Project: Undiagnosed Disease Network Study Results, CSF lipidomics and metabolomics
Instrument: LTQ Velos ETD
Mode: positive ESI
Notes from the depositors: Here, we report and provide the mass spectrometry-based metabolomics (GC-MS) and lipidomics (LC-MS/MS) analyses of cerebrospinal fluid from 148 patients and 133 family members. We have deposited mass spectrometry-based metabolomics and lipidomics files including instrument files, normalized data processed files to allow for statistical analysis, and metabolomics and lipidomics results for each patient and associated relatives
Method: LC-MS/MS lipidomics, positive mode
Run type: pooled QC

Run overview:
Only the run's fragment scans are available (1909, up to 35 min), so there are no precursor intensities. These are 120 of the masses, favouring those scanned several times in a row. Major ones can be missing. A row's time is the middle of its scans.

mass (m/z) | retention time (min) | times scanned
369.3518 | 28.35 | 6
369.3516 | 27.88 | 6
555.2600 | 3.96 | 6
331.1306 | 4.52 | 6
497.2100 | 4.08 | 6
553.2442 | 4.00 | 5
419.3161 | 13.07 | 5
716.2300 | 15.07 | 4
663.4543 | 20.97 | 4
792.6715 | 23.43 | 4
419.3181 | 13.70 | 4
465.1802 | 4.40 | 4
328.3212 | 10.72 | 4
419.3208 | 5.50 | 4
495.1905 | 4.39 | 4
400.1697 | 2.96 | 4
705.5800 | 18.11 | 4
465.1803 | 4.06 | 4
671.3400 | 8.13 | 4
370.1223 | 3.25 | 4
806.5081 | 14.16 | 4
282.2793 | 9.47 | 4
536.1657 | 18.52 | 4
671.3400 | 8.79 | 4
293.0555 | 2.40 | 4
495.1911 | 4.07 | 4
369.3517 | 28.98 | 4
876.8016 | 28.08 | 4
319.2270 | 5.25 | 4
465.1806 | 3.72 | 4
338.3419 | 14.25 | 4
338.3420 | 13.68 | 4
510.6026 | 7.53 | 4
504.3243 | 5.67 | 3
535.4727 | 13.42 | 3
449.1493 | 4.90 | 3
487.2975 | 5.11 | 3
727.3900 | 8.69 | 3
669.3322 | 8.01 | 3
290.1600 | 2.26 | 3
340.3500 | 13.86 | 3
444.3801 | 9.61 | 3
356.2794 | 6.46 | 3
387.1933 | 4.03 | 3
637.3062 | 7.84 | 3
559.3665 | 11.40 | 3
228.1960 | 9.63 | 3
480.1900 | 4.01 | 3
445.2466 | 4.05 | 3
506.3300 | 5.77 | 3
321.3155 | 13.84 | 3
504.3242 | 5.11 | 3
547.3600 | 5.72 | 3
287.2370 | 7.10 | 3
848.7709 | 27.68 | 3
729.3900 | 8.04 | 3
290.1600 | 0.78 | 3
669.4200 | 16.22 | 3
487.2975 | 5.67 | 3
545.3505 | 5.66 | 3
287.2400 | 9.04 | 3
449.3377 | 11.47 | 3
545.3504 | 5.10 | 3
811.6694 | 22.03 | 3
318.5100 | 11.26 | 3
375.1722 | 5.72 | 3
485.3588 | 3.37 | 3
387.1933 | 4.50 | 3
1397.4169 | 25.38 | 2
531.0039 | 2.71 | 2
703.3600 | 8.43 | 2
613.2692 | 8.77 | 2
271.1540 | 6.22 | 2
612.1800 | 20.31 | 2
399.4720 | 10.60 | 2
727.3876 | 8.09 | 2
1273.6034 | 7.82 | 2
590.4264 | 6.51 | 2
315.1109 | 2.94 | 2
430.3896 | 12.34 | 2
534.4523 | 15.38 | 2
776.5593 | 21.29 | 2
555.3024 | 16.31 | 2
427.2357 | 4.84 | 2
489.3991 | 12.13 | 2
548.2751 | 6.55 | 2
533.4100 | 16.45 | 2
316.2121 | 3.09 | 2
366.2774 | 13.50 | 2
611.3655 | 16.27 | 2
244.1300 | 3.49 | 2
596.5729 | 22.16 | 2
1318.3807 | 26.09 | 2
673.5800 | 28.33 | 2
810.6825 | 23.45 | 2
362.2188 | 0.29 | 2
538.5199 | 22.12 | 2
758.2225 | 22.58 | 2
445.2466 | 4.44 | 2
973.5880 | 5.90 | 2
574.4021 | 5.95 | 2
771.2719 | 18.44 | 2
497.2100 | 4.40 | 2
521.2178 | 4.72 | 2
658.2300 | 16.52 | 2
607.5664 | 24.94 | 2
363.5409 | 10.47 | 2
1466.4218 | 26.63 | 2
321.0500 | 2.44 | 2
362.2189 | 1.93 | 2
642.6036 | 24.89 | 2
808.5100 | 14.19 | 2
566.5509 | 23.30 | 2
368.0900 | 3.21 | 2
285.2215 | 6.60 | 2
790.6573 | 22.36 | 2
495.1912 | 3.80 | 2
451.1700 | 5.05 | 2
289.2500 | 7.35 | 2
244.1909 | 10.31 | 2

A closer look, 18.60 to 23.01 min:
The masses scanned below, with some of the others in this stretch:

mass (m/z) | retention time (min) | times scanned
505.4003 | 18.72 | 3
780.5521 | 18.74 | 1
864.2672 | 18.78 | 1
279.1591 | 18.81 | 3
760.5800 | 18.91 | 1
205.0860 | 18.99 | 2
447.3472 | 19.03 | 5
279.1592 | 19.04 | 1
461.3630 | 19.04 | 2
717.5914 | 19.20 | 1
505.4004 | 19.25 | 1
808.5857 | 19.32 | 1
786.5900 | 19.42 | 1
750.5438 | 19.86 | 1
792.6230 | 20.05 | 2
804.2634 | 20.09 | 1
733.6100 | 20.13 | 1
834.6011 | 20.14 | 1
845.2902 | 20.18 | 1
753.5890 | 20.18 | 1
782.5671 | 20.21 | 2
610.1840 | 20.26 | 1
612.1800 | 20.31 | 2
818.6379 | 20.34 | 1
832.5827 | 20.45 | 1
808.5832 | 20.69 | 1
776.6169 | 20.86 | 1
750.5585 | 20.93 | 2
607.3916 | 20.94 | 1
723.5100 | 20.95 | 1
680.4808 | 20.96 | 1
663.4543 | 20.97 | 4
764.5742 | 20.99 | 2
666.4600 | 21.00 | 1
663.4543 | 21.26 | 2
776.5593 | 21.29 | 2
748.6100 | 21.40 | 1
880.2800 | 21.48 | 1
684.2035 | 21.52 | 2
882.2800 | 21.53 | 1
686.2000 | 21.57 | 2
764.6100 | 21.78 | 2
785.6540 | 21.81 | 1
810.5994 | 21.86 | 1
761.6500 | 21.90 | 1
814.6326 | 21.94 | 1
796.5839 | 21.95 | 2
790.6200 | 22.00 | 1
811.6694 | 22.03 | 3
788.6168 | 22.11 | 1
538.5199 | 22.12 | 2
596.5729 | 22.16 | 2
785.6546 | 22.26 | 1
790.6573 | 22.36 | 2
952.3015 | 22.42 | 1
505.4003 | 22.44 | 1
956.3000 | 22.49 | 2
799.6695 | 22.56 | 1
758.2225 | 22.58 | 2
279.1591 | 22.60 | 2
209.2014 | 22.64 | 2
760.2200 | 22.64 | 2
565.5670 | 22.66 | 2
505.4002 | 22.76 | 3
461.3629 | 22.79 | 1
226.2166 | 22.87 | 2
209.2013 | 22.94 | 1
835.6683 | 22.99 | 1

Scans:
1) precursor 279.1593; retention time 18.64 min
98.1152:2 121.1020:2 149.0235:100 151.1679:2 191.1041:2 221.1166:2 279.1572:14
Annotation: [M+H]+ of C16H22O4; a weak lead is Dibutyl phthalate, CCCCOC(=O)c1ccccc1C(=O)OCCCC or something close to it.
Peaks: 149.0235 = C8H5O3+; 279.1572 = precursor

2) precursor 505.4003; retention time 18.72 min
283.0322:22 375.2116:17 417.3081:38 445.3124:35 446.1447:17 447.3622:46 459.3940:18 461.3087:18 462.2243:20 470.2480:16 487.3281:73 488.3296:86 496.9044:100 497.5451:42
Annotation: Tentative composition C30H53N2O4+. A better scan would help confirm this.

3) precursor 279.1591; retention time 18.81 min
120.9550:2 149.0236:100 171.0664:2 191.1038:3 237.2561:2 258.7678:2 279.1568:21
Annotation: C16H23O4+; most likely C16H22O4 as [M+H]+. No structure assigned. Likely class: Benzene and substituted derivatives.
Peaks: 149.0236 = C8H5O3+; 279.1568 = precursor
Possible structures for C16H22O4 [M+H]+ (probability): Dibutyl phthalate, CCCCOC(=O)c1ccccc1C(=O)OCCCC (0.32); Diisobutyl phthalate, CC(C)COC(=O)c1ccccc1C(=O)OCC(C)C (0.06); Octyl hydrogen phthalate, CCCCCCCCOC(=O)c1ccccc1C(=O)O (0.06); none of these (0.56)

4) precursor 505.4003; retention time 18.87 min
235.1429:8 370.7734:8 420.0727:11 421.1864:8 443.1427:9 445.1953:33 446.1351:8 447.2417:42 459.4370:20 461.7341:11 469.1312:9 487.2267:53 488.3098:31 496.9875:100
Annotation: Tentative composition C30H53N2O4+. A better scan would help confirm this.

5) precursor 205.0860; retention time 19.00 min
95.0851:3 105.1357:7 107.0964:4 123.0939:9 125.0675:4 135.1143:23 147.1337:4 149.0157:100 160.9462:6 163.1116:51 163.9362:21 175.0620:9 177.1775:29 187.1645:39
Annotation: Tentative composition C12H13O3+. A better scan would help confirm this. Some main peaks are unassigned, so the spectrum may be mixed.

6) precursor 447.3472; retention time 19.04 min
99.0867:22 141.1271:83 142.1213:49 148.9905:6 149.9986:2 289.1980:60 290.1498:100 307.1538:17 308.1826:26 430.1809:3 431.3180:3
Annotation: Tentative composition C28H47O4+.

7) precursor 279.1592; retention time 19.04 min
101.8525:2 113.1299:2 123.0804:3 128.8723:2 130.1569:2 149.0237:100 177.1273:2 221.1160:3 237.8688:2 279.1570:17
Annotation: [M+H]+ of C16H22O4; a weak lead is Dibutyl phthalate, CCCCOC(=O)c1ccccc1C(=O)OCCCC or something close to it.
Peaks: 149.0237 = C8H5O3+; 279.1570 = precursor

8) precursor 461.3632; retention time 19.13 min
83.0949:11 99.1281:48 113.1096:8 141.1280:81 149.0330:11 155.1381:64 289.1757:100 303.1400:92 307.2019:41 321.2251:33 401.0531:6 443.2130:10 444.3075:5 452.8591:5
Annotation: Tentative composition C29H49O4+. A better scan would help confirm this. Some main peaks are unassigned, so the spectrum may be mixed.

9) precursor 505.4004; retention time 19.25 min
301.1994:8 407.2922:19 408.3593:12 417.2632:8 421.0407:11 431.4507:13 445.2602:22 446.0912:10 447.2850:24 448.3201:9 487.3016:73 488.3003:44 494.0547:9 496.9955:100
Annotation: Tentative composition C30H53N2O4+. A better scan would help confirm this.

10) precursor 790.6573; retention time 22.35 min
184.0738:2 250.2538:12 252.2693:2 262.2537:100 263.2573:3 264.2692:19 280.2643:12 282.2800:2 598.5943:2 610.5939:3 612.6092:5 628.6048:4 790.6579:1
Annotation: A weak lead: HexCer 42:3;O2, C48H89NO8, [M+H-H2O]+.
Peaks: 250.2538 = C17H32N+; 262.2537 = C18H32N+; 264.2692 = C18H34N+; 280.2643 = C18H34NO+; 612.6092 = C42H78NO+; 790.6579 = precursor

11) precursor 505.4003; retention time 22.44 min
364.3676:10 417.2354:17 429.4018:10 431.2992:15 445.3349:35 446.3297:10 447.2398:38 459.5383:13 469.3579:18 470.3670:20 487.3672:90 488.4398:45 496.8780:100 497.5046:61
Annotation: Tentative composition C30H53N2O4+. A better scan would help confirm this.

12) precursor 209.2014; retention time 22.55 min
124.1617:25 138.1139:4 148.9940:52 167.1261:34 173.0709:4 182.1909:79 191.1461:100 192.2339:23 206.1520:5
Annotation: Ion formula C13H25N2+; adduct and structure open. A better scan would help confirm this.

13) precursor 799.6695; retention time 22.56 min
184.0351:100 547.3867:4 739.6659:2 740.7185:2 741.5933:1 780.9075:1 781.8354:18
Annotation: Ion formula C46H92N2O6P+; adduct and structure open. A better scan would help confirm this.

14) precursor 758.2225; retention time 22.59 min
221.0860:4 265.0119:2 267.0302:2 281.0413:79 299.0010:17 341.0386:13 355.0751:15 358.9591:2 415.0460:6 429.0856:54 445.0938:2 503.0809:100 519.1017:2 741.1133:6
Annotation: Reads as siloxane background ion. A better scan would help confirm this.

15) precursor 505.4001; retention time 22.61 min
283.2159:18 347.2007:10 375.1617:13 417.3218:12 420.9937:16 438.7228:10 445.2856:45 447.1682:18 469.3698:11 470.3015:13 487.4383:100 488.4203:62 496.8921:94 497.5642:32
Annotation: Tentative composition C30H53N2O4+. A better scan would help confirm this. Some main peaks are unassigned, so the spectrum may be mixed.

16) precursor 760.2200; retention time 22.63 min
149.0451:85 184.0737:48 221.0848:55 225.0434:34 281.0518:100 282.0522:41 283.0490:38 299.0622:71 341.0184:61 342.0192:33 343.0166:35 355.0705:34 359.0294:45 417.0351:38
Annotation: Low-mass fragments fit 149.0451 C5H9O5+.

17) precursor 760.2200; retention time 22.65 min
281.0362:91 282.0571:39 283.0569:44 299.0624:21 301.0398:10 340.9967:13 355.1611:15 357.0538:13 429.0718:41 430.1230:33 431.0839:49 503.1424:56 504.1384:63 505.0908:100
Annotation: Reads as siloxane background ion. A better scan would help confirm this.

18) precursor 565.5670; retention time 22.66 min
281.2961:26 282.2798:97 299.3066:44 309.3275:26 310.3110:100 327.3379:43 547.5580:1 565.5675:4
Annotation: Likely N-[2-(hexadecanoylamino)ethyl]octadecanamide, CCCCCCCCCCCCCCCCCC(=O)NCCNC(=O)CCCCCCCCCCCCCCC or a close isomer (C36H72N2O2, [M+H]+).
Peaks: 281.2961 = C18H37N2+; 282.2798 = C18H36NO+; 299.3066 = C18H39N2O+; 309.3275 = C20H41N2+; 310.3110 = C20H40NO+; 327.3379 = C20H43N2O+; 565.5675 = precursor

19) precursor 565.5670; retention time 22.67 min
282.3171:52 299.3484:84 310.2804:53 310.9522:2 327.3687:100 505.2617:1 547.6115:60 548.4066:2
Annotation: Tentative composition C36H73N2O2+. A better scan would help confirm this. Some main peaks are unassigned, so the spectrum may be mixed.

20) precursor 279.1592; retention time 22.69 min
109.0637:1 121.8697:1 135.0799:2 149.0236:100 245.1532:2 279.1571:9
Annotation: C16H23O4+; most likely C16H22O4 as [M+H]+. No structure assigned.
Peaks: 149.0236 = C8H5O3+; 279.1571 = precursor

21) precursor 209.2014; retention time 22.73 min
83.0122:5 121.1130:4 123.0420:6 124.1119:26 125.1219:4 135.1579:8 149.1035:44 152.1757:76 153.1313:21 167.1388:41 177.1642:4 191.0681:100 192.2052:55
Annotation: Ion formula C13H25N2+; adduct and structure open. A better scan would help confirm this.

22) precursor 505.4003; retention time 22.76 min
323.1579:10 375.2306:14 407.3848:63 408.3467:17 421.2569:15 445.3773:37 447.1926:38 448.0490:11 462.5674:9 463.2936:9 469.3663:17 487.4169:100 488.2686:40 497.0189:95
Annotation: Tentative composition C30H53N2O4+. A better scan would help confirm this.

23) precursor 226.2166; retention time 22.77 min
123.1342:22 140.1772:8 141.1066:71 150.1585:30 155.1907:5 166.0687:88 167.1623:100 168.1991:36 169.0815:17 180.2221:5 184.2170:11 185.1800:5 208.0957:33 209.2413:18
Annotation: Tentative composition C14H28NO+. A better scan would help confirm this.

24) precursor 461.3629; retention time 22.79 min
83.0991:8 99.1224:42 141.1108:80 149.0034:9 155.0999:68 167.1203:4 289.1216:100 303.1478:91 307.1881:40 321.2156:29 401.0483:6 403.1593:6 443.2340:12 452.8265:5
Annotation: Ion formula C29H49O4+; adduct and structure open. A better scan would help confirm this. Some main peaks are unassigned, so the spectrum may be mixed.

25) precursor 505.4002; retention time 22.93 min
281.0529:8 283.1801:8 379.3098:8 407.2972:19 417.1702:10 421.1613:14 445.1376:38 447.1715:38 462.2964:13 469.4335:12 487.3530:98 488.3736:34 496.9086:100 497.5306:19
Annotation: Tentative composition C30H53N2O4+. A better scan would help confirm this.

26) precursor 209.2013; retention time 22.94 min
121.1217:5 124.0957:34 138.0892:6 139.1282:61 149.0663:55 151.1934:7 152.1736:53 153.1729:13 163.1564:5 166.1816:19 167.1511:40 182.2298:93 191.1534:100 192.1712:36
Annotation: Ion formula C13H25N2+; adduct and structure open. A better scan would help confirm this.

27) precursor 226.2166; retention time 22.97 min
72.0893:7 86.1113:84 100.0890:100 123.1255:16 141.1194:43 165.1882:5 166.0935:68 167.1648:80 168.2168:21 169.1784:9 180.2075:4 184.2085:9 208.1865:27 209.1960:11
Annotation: Tentative composition C14H28NO+. A better scan would help confirm this.

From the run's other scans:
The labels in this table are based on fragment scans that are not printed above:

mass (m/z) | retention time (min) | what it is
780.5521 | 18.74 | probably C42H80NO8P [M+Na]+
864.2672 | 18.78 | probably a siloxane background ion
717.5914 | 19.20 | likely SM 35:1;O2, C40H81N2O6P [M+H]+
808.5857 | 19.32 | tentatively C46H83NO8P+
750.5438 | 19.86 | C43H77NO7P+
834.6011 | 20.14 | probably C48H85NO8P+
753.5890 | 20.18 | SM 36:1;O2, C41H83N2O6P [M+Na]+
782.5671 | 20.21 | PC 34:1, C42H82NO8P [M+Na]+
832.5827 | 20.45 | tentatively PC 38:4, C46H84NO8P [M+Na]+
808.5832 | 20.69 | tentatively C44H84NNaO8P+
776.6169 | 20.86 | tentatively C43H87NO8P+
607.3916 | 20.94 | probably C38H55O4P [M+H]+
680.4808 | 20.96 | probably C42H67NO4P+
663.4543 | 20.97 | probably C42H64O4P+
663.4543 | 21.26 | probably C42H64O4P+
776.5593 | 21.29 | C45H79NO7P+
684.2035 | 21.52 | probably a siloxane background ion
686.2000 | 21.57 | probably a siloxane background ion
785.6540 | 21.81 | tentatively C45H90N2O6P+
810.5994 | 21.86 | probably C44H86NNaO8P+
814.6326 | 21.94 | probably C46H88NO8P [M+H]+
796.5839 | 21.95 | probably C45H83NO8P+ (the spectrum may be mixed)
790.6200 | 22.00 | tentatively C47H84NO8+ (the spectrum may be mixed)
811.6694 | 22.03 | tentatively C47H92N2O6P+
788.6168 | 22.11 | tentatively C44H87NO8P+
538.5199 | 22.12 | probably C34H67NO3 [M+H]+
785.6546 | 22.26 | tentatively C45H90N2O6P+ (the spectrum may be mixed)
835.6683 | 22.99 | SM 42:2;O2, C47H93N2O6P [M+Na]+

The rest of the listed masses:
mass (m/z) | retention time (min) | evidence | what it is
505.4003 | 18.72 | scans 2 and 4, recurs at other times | tentatively C30H53N2O4+ (perhaps background, or a peak's tail)
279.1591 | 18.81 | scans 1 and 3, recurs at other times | tentatively Dibutyl phthalate or an isomer, C16H22O4 [M+H]+, usually a lab contaminant (perhaps background, or a peak's tail)
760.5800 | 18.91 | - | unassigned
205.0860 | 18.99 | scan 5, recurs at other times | tentatively C12H13O3+ (the spectrum may be mixed) (perhaps background, or a peak's tail)
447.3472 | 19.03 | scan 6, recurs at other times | tentatively C28H47O4+ (perhaps background, or a peak's tail)
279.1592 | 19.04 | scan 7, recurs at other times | tentatively Dibutyl phthalate or an isomer, C16H22O4 [M+H]+, usually a lab contaminant (perhaps background, or a peak's tail)
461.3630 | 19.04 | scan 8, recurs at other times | tentatively C29H49O4+ (the spectrum may be mixed) (perhaps background, or a peak's tail)
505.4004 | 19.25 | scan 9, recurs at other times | tentatively C30H53N2O4+ (perhaps background, or a peak's tail)
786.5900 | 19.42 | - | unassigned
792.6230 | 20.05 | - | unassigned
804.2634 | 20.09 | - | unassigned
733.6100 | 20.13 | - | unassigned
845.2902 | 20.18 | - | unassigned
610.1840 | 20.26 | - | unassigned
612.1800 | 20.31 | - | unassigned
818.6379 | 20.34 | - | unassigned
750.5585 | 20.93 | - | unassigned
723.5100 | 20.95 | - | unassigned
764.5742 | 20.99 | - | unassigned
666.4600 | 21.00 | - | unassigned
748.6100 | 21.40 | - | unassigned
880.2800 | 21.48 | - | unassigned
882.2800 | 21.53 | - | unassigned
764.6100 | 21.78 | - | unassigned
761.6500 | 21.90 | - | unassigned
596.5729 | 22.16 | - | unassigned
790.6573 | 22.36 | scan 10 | tentatively HexCer 42:3;O2, C48H89NO8 [M+H-H2O]+
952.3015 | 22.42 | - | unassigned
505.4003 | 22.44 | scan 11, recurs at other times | tentatively C30H53N2O4+ (perhaps background, or a peak's tail)
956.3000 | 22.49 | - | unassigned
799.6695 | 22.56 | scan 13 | probably C46H92N2O6P+
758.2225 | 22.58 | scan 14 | probably a siloxane background ion
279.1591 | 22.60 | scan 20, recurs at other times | probably C16H22O4 [M+H]+ (perhaps background, or a peak's tail)
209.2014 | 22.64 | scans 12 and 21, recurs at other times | probably C13H25N2+ (perhaps background, or a peak's tail)
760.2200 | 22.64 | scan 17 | probably a siloxane background ion
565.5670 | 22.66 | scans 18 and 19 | likely N-[2-(hexadecanoylamino)ethyl]octadecanamide or an isomer, C36H72N2O2 [M+H]+, usually a lab contaminant
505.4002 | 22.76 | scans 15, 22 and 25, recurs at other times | tentatively C30H53N2O4+ (the spectrum may be mixed) (perhaps background, or a peak's tail)
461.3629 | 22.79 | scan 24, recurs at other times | probably C29H49O4+ (the spectrum may be mixed) (perhaps background, or a peak's tail)
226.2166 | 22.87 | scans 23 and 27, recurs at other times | tentatively C14H28NO+ (perhaps background, or a peak's tail)
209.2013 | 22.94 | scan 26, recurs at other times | probably C13H25N2+ (perhaps background, or a peak's tail)